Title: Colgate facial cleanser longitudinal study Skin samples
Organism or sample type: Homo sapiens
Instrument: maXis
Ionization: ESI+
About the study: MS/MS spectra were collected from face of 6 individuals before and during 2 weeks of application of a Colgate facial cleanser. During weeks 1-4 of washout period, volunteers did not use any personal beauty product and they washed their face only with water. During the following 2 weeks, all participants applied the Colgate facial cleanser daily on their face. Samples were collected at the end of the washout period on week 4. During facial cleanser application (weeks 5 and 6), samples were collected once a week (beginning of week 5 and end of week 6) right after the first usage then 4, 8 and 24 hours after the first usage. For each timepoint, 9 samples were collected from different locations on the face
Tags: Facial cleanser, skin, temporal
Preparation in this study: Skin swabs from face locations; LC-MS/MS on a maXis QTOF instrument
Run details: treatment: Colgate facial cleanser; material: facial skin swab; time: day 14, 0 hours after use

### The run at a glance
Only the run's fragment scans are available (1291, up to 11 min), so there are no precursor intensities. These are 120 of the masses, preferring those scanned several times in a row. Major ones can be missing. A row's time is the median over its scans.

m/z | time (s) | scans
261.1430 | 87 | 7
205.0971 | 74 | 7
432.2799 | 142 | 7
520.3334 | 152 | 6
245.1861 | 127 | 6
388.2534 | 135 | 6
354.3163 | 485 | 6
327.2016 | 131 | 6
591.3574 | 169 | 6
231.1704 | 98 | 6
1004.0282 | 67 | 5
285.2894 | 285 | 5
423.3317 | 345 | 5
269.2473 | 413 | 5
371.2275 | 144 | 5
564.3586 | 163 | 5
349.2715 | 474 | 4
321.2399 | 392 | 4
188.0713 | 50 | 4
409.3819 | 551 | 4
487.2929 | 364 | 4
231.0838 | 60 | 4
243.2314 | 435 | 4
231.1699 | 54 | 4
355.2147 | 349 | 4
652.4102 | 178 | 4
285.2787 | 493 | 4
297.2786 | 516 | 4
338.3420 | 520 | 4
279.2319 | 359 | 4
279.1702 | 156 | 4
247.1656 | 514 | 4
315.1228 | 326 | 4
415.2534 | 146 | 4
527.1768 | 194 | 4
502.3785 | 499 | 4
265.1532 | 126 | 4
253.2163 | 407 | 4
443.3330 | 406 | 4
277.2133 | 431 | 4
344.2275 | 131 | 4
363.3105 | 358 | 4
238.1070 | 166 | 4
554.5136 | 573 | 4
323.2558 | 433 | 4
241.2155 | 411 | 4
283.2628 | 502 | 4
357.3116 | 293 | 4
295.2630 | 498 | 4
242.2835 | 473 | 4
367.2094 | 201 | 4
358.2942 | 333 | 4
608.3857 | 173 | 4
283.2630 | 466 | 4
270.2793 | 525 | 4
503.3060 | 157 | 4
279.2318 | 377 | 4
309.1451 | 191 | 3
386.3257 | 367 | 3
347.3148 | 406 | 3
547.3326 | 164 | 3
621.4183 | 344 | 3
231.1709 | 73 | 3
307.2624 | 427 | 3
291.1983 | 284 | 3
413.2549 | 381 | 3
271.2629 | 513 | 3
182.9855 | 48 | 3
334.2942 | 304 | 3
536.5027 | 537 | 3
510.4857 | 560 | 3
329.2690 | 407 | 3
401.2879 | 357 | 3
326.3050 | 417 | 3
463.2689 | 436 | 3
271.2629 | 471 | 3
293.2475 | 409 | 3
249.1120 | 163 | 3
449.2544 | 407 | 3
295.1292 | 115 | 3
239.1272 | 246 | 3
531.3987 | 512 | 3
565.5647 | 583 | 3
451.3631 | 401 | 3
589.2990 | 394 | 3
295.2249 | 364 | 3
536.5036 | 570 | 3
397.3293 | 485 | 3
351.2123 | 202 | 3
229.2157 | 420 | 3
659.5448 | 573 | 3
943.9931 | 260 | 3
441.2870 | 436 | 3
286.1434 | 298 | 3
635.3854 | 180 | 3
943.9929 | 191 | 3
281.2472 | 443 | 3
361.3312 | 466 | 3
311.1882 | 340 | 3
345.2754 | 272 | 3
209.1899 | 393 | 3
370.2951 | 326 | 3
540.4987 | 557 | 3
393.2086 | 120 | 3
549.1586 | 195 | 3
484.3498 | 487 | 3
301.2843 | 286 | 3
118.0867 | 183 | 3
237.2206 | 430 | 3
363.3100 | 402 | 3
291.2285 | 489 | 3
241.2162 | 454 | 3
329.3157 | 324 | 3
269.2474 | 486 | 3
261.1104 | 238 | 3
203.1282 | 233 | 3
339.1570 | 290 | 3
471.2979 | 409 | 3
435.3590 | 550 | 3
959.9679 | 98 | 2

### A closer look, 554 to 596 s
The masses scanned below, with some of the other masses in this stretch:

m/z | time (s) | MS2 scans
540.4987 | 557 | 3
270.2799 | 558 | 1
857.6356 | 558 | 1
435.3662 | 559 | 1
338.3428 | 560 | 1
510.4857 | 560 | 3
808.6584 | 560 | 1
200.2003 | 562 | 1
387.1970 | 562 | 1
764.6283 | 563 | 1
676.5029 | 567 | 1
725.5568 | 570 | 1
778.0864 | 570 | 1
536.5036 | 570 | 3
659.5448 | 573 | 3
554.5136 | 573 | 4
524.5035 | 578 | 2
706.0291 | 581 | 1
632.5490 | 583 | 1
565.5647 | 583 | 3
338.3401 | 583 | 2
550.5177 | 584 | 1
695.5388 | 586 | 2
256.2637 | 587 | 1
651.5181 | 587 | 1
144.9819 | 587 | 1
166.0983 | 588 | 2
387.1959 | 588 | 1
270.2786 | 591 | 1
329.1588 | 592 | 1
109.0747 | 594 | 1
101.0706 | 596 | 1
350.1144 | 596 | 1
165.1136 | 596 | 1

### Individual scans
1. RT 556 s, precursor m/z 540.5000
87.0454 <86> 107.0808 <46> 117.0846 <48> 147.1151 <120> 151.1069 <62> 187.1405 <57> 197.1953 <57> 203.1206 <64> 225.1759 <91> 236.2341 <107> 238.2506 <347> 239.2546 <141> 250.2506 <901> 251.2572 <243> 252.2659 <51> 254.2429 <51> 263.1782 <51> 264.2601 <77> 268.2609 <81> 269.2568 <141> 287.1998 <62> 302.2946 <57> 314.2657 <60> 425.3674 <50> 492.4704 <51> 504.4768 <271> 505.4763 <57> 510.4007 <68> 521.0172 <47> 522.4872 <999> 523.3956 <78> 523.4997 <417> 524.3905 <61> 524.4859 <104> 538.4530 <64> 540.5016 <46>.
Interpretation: The ion is C33H66NO4+. A better scan would help confirm this.
Peaks: 238.2506 C16H32N+; 250.2506 C17H32N+; 268.2609 C17H34NO+; 504.4768 C33H62NO2+ (2 H2O lost); 522.4872 C33H64NO3+ (H2O lost); 540.5016 C33H66NO4+ precursor

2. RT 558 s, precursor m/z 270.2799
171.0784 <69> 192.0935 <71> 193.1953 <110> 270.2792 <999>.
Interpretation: Tentative composition C17H36NO+.

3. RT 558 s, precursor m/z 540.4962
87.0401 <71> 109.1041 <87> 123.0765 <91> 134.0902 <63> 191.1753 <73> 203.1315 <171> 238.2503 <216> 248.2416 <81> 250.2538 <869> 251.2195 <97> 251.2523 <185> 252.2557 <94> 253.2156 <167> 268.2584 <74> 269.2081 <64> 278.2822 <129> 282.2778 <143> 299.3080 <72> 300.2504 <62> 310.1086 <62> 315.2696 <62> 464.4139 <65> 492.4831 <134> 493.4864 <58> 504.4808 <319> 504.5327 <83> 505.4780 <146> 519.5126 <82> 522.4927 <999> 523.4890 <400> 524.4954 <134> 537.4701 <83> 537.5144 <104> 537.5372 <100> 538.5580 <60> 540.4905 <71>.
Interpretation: The ion is C33H66NO4+.

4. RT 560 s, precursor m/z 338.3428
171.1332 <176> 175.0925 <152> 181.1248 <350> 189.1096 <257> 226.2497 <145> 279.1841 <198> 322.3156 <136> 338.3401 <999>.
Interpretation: Tentative composition C22H44NO+. A better scan would help confirm this. Much of the strong signal is not assigned to this ion.

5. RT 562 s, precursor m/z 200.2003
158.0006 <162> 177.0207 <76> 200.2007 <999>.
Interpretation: The ion is C12H26NO+. A better scan would help confirm this.

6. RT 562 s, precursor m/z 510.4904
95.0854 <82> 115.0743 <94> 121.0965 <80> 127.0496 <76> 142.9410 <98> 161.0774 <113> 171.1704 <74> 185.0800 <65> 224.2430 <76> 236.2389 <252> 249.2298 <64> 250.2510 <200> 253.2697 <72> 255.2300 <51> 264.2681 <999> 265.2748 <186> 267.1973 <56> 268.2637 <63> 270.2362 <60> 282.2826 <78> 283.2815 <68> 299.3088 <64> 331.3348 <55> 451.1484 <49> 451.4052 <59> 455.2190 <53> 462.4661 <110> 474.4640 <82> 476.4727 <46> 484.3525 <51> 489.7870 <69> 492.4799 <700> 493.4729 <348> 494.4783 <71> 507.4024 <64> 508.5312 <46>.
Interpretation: A weak lead: Cer 32:1;O2, C32H63NO3, [M+H]+.
Peaks: 95.0854 C7H11+; 115.0743 C6H11O2+; 236.2389 C16H30N+; 250.2510 C17H32N+; 255.2300 C16H31O2+; 264.2681 C18H34N+; 268.2637 C17H34NO+; 462.4661 C31H60NO+ (CH4O2 lost); 474.4640 C32H60NO+ (2 H2O lost); 492.4799 C32H62NO2+ (H2O lost)

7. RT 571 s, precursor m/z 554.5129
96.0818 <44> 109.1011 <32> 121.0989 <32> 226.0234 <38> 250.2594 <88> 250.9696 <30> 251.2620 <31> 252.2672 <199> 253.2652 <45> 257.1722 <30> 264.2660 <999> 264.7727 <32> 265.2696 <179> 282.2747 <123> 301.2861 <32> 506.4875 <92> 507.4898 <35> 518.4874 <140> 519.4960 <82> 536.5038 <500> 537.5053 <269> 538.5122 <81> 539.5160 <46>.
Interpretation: Likely the lipid Cer 34:1;O3 (C34H67NO4, [M+H]+). A better scan would help confirm this.
Peaks: 96.0818 C6H10N+; 252.2672 C17H34N+; 264.2660 C18H34N+; 536.5038 C34H66NO3+ (H2O lost)

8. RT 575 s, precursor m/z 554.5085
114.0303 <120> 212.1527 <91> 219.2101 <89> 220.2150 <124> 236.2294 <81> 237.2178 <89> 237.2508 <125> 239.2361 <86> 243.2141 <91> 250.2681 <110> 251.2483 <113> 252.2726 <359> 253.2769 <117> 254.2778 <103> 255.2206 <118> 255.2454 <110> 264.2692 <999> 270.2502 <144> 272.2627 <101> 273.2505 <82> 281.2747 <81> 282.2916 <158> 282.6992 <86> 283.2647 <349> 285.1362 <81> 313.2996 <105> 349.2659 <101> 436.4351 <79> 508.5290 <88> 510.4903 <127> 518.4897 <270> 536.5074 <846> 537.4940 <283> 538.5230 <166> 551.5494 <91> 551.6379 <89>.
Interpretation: The ion is C34H68NO4+. A better scan would help confirm this.

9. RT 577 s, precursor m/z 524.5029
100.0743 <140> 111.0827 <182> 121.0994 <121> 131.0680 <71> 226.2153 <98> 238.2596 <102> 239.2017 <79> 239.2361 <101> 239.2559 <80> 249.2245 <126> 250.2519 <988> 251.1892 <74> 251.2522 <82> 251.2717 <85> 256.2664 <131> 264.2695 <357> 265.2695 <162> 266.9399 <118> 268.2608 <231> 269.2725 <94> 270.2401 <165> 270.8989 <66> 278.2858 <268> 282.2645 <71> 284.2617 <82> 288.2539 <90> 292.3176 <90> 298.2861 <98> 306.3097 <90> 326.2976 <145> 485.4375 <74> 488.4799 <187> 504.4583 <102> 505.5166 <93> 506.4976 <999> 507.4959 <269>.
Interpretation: The ion is C33H66NO3+.
Peaks: 100.0743 C5H10NO+; 226.2153 C14H28NO+; 239.2017 C15H27O2+; 239.2361 C16H31O+; 250.2519 C17H32N+; 251.2717 C18H35+; 264.2695 C18H34N+; 268.2608 C17H34NO+; 270.2401 C16H32NO2+; 278.2858 C19H36N+; 288.2539 C16H34NO3+; 488.4799 C33H62NO+ (2 H2O lost)

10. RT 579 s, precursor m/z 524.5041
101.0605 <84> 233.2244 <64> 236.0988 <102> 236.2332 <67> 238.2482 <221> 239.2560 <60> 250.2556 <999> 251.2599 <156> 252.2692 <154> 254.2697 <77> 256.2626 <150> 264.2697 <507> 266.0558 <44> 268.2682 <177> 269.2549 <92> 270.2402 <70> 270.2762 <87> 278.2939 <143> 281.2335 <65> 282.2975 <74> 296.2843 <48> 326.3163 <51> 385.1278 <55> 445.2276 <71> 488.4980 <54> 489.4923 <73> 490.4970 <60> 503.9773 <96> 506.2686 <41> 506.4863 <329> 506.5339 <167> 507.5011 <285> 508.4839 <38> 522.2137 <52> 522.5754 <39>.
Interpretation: The ion is C33H66NO3+. Much of the strong signal is not assigned to this ion.

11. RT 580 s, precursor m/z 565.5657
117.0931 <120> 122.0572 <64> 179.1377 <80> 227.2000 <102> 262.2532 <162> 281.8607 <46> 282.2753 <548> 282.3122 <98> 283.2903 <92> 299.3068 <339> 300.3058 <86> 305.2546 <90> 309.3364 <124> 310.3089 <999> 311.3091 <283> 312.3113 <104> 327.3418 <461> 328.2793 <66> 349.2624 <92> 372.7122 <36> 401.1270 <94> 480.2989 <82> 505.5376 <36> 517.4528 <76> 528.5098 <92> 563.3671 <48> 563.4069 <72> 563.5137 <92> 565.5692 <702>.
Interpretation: Tentative composition C36H73N2O2+.
Ranked candidates for C36H72N2O2 [M+H]+: N-[2-(hexadecanoylamino)ethyl]octadecanamide, CCCCCCCCCCCCCCCCCC(=O)NCCNC(=O)CCCCCCCCCCCCCCC, p=0.32; N-[4-(hexadecanoylamino)butyl]hexadecanamide, CCCCCCCCCCCCCCCC(=O)NCCCCNC(=O)CCCCCCCCCCCCCCC, p=0.21; other, p=0.47
Peaks: 227.2000 C14H27O2+; 262.2532 C18H32N+; 299.3068 C18H39N2O+; 310.3089 C20H40NO+; 565.5692 C36H73N2O2+ precursor

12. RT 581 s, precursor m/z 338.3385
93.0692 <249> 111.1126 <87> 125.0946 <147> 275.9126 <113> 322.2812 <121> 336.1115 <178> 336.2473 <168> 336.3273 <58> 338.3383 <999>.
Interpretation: Tentative composition C22H44NO+. A better scan would help confirm this.

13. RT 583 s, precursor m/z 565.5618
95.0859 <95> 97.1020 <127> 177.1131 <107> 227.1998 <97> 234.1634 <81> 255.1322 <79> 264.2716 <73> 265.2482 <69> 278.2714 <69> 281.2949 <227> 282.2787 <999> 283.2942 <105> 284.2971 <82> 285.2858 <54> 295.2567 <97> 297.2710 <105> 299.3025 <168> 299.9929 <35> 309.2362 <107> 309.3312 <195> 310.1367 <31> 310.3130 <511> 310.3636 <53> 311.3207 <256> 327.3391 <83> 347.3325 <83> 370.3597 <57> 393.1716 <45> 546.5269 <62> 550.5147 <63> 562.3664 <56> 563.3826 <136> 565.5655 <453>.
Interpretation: The ion is C36H73N2O2+. A better scan would help confirm this.

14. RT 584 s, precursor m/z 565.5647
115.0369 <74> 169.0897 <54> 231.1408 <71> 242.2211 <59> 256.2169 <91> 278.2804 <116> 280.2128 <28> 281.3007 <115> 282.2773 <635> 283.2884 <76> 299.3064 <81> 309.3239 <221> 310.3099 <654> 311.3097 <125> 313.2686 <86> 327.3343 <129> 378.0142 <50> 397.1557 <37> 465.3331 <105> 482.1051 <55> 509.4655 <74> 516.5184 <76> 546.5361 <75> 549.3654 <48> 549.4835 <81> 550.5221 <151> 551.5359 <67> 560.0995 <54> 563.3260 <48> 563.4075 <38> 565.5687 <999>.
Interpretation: Tentative composition C36H73N2O2+.
Ranked candidates for C36H72N2O2 [M+H]+: N-[2-(hexadecanoylamino)ethyl]octadecanamide, CCCCCCCCCCCCCCCCCC(=O)NCCNC(=O)CCCCCCCCCCCCCCC, p=0.37; N-[4-(hexadecanoylamino)butyl]hexadecanamide, CCCCCCCCCCCCCCCC(=O)NCCCCNC(=O)CCCCCCCCCCCCCCC, p=0.06; other, p=0.57
Peaks: 282.2773 C18H36NO+; 299.3064 C18H39N2O+; 309.3239 C20H41N2+; 310.3099 C20H40NO+; 327.3343 C20H43N2O+; 565.5687 C36H73N2O2+ precursor

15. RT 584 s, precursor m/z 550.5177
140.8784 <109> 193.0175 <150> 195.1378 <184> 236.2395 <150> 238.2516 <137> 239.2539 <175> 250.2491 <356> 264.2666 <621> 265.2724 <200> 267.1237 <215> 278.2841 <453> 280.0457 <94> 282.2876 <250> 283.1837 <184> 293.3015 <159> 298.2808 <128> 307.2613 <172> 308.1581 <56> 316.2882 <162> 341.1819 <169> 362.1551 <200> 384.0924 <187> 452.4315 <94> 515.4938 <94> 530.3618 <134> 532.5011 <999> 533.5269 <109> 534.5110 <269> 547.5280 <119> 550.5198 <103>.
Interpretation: Tentative composition C35H68NO3+.

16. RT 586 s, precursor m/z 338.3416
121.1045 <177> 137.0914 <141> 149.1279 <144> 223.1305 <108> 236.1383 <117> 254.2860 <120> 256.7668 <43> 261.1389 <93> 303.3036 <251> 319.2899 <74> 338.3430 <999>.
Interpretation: The ion is C22H44NO+.

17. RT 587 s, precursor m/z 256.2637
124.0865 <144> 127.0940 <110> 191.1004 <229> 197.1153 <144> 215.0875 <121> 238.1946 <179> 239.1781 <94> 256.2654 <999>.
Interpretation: Tentative composition C16H34NO+. A better scan would help confirm this.

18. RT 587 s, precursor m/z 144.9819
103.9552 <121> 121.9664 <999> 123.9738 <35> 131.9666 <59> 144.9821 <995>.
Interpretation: Tentative composition C5H2N2NaS+. A better scan would help confirm this. Much of the strong signal is not assigned to this ion.

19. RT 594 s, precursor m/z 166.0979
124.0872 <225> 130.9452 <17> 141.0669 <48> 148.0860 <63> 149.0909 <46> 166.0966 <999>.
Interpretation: C8H12N3O+; most likely C8H11N3O as [M+H]+. No structure assigned.
Peaks: 124.0872 C6H10N3+ (C2H2O lost); 148.0860 C8H10N3+ (H2O lost); 166.0966 C8H12N3O+ precursor

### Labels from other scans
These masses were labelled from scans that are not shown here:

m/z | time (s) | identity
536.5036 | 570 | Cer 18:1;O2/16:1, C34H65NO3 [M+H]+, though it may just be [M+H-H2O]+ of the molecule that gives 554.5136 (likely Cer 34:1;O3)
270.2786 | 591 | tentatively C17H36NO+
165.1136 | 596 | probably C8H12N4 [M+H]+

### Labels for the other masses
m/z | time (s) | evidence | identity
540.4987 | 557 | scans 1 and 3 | probably C33H66NO4+
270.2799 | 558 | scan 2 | tentatively C17H36NO+
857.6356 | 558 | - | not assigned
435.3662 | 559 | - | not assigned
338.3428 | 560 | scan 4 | tentatively C22H44NO+ (the spectrum may be mixed)
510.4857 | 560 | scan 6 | tentatively Cer 32:1;O2, C32H63NO3 [M+H]+
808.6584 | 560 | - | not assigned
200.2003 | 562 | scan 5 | probably C12H26NO+
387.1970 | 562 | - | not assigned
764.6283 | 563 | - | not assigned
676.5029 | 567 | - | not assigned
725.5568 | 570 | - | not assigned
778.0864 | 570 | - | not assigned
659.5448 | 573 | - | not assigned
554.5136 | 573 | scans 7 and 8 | likely Cer 34:1;O3, C34H67NO4 [M+H]+
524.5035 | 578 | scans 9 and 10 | C33H66NO3+
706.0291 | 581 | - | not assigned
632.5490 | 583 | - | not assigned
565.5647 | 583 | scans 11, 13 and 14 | tentatively C36H73N2O2+
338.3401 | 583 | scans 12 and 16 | tentatively C22H44NO+
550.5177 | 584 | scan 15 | tentatively C35H68NO3+
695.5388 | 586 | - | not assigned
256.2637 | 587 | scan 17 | tentatively C16H34NO+
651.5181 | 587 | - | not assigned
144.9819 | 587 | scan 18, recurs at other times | tentatively C5H2N2NaS+ (the spectrum may be mixed) (perhaps background, or a peak's tail)
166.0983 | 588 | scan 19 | probably C8H11N3O [M+H]+
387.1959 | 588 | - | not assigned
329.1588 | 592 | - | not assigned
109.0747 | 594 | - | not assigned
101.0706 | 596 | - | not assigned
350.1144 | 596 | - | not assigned